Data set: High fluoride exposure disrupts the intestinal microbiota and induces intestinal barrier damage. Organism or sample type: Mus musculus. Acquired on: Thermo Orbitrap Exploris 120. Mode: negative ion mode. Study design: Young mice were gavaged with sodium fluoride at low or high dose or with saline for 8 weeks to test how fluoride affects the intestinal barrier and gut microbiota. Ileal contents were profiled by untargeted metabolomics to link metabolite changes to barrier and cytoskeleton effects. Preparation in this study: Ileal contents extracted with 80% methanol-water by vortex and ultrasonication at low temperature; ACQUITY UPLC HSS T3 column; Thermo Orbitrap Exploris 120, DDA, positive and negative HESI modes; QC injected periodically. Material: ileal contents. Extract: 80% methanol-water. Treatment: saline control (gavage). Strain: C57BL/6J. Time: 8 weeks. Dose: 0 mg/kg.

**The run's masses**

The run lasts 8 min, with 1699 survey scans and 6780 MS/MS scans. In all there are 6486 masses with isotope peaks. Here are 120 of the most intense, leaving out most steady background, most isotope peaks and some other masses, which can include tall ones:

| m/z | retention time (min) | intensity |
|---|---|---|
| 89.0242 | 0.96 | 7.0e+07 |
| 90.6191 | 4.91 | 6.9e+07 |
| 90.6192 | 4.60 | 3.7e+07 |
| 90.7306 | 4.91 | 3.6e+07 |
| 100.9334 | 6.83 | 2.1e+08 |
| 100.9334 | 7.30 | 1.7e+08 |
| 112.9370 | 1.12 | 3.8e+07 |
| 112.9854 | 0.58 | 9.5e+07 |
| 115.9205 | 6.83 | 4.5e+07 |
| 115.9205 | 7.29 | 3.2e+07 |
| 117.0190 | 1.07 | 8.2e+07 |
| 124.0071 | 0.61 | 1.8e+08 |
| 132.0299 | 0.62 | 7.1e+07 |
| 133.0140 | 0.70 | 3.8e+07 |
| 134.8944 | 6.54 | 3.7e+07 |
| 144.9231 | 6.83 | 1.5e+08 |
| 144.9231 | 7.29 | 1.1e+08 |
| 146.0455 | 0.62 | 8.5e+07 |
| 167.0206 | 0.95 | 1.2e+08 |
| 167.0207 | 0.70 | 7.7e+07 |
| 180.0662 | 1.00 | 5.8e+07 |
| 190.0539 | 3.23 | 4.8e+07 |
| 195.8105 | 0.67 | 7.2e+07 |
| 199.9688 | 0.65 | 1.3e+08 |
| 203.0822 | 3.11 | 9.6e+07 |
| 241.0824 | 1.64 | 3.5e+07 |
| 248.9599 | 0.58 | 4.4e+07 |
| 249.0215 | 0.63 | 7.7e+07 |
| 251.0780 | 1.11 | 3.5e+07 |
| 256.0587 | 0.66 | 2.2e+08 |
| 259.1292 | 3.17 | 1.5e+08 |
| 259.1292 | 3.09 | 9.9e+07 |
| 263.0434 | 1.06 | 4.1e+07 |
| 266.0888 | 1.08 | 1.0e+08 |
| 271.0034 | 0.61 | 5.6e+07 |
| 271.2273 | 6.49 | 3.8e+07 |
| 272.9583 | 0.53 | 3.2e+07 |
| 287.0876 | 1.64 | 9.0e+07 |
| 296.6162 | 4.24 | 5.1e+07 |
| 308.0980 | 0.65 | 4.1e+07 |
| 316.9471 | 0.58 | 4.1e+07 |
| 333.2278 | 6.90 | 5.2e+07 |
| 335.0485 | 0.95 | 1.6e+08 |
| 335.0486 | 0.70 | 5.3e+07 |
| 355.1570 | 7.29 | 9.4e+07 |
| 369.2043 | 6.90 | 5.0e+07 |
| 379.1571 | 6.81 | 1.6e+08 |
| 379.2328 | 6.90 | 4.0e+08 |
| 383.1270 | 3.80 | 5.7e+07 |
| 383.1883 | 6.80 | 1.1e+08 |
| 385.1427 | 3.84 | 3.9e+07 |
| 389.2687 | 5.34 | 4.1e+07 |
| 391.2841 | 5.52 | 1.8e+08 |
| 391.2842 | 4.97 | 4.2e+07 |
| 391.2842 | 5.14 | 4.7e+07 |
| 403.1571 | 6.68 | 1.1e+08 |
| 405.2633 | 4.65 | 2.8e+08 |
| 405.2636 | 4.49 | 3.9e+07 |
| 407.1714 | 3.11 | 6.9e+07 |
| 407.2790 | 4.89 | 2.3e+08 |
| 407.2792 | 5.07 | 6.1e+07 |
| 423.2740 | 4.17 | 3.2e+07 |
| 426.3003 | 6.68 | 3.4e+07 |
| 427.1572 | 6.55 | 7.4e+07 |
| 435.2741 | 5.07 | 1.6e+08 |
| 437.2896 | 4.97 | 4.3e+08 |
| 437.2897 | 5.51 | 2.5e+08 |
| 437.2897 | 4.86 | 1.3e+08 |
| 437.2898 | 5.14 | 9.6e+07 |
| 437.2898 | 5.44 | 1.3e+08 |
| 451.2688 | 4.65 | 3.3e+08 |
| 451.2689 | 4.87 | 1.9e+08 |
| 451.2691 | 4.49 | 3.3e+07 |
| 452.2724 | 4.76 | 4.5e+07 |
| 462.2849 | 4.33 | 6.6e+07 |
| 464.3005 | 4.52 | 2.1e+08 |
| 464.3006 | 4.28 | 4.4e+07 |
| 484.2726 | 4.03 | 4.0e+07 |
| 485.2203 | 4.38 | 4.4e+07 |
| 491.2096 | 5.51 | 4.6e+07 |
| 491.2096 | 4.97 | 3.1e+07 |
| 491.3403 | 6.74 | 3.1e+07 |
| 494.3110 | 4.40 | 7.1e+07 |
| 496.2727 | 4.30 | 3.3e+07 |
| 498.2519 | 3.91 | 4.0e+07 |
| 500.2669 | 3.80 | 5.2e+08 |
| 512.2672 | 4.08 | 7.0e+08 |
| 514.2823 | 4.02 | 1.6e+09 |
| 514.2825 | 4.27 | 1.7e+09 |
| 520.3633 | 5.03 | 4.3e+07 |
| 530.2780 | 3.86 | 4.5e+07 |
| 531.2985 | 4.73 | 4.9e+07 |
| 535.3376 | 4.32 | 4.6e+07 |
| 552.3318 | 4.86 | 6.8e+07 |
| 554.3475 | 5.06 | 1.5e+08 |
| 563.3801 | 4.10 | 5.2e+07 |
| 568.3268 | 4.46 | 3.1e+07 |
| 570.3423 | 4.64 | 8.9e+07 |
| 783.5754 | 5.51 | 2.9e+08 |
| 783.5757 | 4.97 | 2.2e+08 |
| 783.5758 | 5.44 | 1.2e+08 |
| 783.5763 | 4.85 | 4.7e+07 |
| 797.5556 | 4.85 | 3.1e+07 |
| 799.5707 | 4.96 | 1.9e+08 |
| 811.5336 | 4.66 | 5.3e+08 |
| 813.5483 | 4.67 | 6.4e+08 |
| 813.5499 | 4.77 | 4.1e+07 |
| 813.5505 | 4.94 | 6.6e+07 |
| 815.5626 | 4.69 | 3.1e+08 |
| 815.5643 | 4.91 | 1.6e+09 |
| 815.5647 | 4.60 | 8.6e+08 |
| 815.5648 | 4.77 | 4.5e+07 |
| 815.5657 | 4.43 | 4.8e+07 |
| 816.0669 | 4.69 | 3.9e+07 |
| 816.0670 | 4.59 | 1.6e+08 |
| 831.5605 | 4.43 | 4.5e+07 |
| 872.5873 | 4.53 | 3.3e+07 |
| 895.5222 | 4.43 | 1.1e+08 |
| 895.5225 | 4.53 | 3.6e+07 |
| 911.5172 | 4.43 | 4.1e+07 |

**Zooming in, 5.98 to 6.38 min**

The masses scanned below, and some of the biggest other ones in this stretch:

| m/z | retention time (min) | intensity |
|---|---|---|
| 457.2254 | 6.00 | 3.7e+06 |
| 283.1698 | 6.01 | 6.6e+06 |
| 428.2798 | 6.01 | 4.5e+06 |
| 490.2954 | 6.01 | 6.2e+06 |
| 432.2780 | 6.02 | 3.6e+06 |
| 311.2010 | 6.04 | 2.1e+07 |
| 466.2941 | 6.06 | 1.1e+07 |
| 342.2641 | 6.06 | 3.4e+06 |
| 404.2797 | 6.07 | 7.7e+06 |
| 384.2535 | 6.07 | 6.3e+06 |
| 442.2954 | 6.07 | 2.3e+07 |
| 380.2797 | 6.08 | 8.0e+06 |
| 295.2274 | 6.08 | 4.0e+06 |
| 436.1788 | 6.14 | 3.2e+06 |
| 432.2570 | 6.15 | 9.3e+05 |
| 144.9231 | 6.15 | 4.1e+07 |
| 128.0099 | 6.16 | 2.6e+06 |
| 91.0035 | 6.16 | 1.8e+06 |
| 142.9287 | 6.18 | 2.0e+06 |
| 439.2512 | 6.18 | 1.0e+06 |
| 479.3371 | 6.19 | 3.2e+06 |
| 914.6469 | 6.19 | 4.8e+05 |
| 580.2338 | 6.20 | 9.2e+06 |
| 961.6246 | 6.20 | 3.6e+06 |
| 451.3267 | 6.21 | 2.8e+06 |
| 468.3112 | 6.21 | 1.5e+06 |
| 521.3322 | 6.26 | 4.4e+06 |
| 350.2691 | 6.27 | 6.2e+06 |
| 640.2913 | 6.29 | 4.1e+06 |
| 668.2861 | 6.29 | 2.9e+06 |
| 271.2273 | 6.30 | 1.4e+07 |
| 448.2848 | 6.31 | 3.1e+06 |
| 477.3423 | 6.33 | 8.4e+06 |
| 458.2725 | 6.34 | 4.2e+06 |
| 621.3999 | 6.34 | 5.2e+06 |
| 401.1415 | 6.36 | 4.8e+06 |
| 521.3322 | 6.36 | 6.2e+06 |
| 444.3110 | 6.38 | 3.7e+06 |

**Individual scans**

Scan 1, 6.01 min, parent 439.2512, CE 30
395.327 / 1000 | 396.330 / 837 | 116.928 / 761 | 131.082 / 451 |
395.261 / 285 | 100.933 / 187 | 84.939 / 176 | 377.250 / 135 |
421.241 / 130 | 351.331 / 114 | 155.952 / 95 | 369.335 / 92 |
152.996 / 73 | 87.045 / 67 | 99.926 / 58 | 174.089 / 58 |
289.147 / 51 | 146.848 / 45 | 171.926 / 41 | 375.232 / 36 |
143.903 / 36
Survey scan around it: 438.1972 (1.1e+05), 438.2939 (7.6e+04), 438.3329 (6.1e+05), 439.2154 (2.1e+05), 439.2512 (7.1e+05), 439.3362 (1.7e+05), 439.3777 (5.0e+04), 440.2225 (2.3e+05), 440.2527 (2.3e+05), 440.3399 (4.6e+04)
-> Precursor loses H2O to 421.241, CO2 to 395.261. Formula: undetermined. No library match.

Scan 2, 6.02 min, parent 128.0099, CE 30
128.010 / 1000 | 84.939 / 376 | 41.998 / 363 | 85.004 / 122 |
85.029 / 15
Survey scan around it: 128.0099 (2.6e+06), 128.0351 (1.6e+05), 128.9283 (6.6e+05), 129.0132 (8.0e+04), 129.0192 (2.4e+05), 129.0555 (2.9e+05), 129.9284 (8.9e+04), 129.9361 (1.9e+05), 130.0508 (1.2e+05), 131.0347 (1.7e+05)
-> Ion formula C3H2N3O3-; adduct and structure open. (p = 1.00).
Assigned peaks: 128.010: C3H2N3O3- precursor; 85.004: C2HN2O2- loss of HNCO; 41.998: CNO- loss of C2H2N2O2

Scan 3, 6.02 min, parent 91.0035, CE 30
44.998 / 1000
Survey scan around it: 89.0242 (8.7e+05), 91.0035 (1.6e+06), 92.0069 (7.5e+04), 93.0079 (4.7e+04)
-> Ion formula C2H3O4-; adduct and structure open. A better scan would help confirm this. (p = 0.90).
Assigned peaks: 44.998: CHO2- loss of CH2O2

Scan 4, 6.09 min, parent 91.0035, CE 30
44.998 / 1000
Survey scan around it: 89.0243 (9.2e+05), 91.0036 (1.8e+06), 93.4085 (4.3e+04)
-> Ion formula C2H3O4-; adduct and structure open. A better scan would help confirm this. (p = 0.90).
Assigned peaks: 44.998: CHO2- loss of CH2O2

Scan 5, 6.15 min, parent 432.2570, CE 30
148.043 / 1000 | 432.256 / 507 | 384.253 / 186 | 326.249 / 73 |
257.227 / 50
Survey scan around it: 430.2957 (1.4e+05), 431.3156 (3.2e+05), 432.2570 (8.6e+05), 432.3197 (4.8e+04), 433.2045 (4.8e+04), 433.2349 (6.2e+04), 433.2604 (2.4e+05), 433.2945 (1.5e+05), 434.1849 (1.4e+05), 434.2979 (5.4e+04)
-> C25H38NO3S-; most likely C25H39NO3S as [M-H]-. No structure assigned. (p = 0.92). Likely class: Carboxylic acids and derivatives.
Assigned peaks: 432.256: C25H38NO3S- precursor; 384.253: C24H34NO3- loss of CH4S; 326.249: C22H32NO- loss of C3H6O2S; 257.227: C19H29- loss of C6H9NO3S; 148.043: C5H10NO2S-

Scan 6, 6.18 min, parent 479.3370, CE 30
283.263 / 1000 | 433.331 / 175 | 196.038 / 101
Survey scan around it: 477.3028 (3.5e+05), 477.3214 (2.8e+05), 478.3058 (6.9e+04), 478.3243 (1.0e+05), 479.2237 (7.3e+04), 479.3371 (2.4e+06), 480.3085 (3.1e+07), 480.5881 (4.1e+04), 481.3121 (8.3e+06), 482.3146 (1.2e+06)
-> Ion formula C28H47O6-; adduct and structure open. (p = 0.99).
Assigned peaks: 433.331: C27H45O4- loss of CH2O2; 283.263: C18H35O2- loss of C10H12O4; 196.038: C9H8O5-•

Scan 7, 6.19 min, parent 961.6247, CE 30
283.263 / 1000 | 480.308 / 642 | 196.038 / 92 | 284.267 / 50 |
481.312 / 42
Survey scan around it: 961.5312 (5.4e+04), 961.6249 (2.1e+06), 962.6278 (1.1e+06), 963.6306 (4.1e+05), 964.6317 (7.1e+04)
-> Ion formula C46H95N2O14P2-; adduct and structure open. (p = 0.91). Likely class: Glycerophospholipids.
Assigned peaks: 480.308: C23H47NO7P-; 283.263: C18H35O2-; 196.038: C5H11NO5P-

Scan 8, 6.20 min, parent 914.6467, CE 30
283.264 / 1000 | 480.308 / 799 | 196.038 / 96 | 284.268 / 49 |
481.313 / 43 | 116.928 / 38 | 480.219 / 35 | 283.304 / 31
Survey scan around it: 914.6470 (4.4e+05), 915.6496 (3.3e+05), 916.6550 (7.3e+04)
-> Tentative composition C50H93NO11P-. (p = 0.70).
Assigned peaks: 480.308: C23H47NO7P-; 283.264: C18H35O2-; 196.038: C5H11NO5P-

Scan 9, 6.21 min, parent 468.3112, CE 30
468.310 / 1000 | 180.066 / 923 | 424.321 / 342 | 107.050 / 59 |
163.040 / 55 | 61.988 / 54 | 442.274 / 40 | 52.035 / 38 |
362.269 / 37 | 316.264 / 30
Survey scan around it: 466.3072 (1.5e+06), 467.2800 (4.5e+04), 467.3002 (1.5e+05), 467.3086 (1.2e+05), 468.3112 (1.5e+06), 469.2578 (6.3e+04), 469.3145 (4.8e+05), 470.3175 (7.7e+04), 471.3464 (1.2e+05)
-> C29H42NO4-; most likely C29H43NO4 as [M-H]-. No structure assigned. (p = 0.95). Likely class: Carboxylic acids and derivatives.
Assigned peaks: 468.310: C29H42NO4- precursor; 424.321: C28H42NO2- loss of CO2; 362.269: C22H36NO3- loss of C7H6O; 180.066: C9H10NO3-; 163.040: C9H7O3-; 107.050: C7H7O-

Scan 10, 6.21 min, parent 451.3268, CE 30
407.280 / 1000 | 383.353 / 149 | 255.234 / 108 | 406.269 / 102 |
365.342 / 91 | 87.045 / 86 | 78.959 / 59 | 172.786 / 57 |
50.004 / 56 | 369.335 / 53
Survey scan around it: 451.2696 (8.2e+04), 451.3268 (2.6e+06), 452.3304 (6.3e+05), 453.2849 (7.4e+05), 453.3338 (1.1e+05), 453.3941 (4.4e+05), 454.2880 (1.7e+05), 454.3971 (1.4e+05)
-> Precursor loses C2H7N to 406.269. Formula: undetermined. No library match.

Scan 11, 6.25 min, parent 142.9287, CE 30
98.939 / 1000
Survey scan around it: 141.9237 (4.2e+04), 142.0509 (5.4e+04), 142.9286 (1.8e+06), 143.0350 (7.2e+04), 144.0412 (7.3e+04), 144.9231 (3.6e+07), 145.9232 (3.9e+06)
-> Likely inorganic or metal-containing ion. A better scan would help confirm this. (p = 0.78)

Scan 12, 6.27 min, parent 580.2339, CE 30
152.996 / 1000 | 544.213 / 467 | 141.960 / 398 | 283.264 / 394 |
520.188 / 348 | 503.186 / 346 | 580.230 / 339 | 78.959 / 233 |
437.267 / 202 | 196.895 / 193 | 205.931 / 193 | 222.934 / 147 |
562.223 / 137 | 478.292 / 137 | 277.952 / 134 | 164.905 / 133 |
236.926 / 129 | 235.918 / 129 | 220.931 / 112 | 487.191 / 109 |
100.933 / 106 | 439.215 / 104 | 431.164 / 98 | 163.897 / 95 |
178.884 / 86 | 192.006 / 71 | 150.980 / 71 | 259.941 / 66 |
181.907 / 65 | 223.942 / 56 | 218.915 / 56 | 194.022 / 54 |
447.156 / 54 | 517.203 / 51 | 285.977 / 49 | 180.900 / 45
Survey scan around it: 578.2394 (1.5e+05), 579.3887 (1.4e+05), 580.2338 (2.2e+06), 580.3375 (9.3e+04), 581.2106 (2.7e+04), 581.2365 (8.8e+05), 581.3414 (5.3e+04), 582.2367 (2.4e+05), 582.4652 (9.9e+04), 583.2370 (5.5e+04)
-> Precursor loses H2O to 562.223, 2 H2O to 544.213, C2H8NO4P to 439.215. Formula: undetermined. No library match.

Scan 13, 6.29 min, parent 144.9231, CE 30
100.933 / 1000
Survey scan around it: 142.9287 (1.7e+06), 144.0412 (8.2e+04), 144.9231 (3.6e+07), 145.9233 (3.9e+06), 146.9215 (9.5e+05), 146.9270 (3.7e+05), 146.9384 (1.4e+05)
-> Likely inorganic or metal-containing ion. A better scan would help confirm this. (p = 0.78)

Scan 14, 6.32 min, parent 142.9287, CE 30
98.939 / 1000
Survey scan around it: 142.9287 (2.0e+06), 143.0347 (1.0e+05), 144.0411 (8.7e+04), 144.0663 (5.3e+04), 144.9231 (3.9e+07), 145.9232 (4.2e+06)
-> Likely inorganic or metal-containing ion. A better scan would help confirm this. (p = 0.78)

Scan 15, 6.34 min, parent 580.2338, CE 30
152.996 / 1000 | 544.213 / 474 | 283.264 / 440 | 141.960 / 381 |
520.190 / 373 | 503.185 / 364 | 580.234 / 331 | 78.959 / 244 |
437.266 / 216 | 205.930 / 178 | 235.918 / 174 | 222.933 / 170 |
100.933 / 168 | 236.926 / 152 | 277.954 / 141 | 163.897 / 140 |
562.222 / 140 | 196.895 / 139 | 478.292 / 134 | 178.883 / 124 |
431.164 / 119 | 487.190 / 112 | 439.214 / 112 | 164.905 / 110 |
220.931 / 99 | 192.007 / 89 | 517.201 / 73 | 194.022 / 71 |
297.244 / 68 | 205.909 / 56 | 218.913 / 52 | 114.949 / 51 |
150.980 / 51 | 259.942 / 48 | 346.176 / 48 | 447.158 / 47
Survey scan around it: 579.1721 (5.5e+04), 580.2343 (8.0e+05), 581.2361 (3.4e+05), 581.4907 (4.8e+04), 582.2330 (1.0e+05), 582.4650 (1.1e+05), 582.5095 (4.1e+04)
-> Precursor loses H2O to 562.222, 2 H2O to 544.213, C2H8NO4P to 439.214. Formula candidates: C25H43NO10PS- 0.12. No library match.

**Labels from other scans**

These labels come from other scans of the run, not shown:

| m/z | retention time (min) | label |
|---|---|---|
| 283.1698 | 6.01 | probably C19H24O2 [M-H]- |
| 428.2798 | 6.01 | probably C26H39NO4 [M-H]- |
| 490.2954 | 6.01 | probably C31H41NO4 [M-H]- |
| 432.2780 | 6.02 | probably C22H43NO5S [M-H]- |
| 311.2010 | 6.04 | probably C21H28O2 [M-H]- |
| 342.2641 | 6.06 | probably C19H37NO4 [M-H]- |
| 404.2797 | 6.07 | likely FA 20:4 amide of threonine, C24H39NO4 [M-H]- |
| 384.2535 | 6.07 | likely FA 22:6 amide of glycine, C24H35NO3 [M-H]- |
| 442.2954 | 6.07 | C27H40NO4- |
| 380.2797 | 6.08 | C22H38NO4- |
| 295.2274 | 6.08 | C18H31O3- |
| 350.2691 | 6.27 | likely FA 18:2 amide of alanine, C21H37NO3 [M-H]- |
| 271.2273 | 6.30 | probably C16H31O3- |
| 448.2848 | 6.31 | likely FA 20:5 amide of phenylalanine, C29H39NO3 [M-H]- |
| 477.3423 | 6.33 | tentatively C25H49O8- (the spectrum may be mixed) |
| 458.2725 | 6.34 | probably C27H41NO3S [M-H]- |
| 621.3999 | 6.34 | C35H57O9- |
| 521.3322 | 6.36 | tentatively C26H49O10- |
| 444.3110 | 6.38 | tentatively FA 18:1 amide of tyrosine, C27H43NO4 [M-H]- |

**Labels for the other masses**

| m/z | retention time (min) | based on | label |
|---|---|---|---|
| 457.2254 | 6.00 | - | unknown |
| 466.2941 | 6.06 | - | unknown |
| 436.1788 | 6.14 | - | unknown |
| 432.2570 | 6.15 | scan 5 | probably C25H39NO3S [M-H]- |
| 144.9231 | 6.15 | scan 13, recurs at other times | probably an inorganic or metal-containing ion (perhaps background, or a peak's tail) |
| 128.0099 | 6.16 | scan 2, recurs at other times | C3H2N3O3- (perhaps background, or a peak's tail) |
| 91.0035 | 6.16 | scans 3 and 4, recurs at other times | probably C2H3O4- (perhaps background, or a peak's tail) |
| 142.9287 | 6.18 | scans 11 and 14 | probably an inorganic or metal-containing ion |
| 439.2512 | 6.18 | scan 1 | unknown |
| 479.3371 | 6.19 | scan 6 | C28H47O6- |
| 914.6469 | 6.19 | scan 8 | tentatively C50H93NO11P- |
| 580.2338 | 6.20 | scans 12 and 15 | unknown |
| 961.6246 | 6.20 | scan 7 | C46H95N2O14P2- |
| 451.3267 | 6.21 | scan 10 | unknown |
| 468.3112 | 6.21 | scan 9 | probably C29H43NO4 [M-H]- |
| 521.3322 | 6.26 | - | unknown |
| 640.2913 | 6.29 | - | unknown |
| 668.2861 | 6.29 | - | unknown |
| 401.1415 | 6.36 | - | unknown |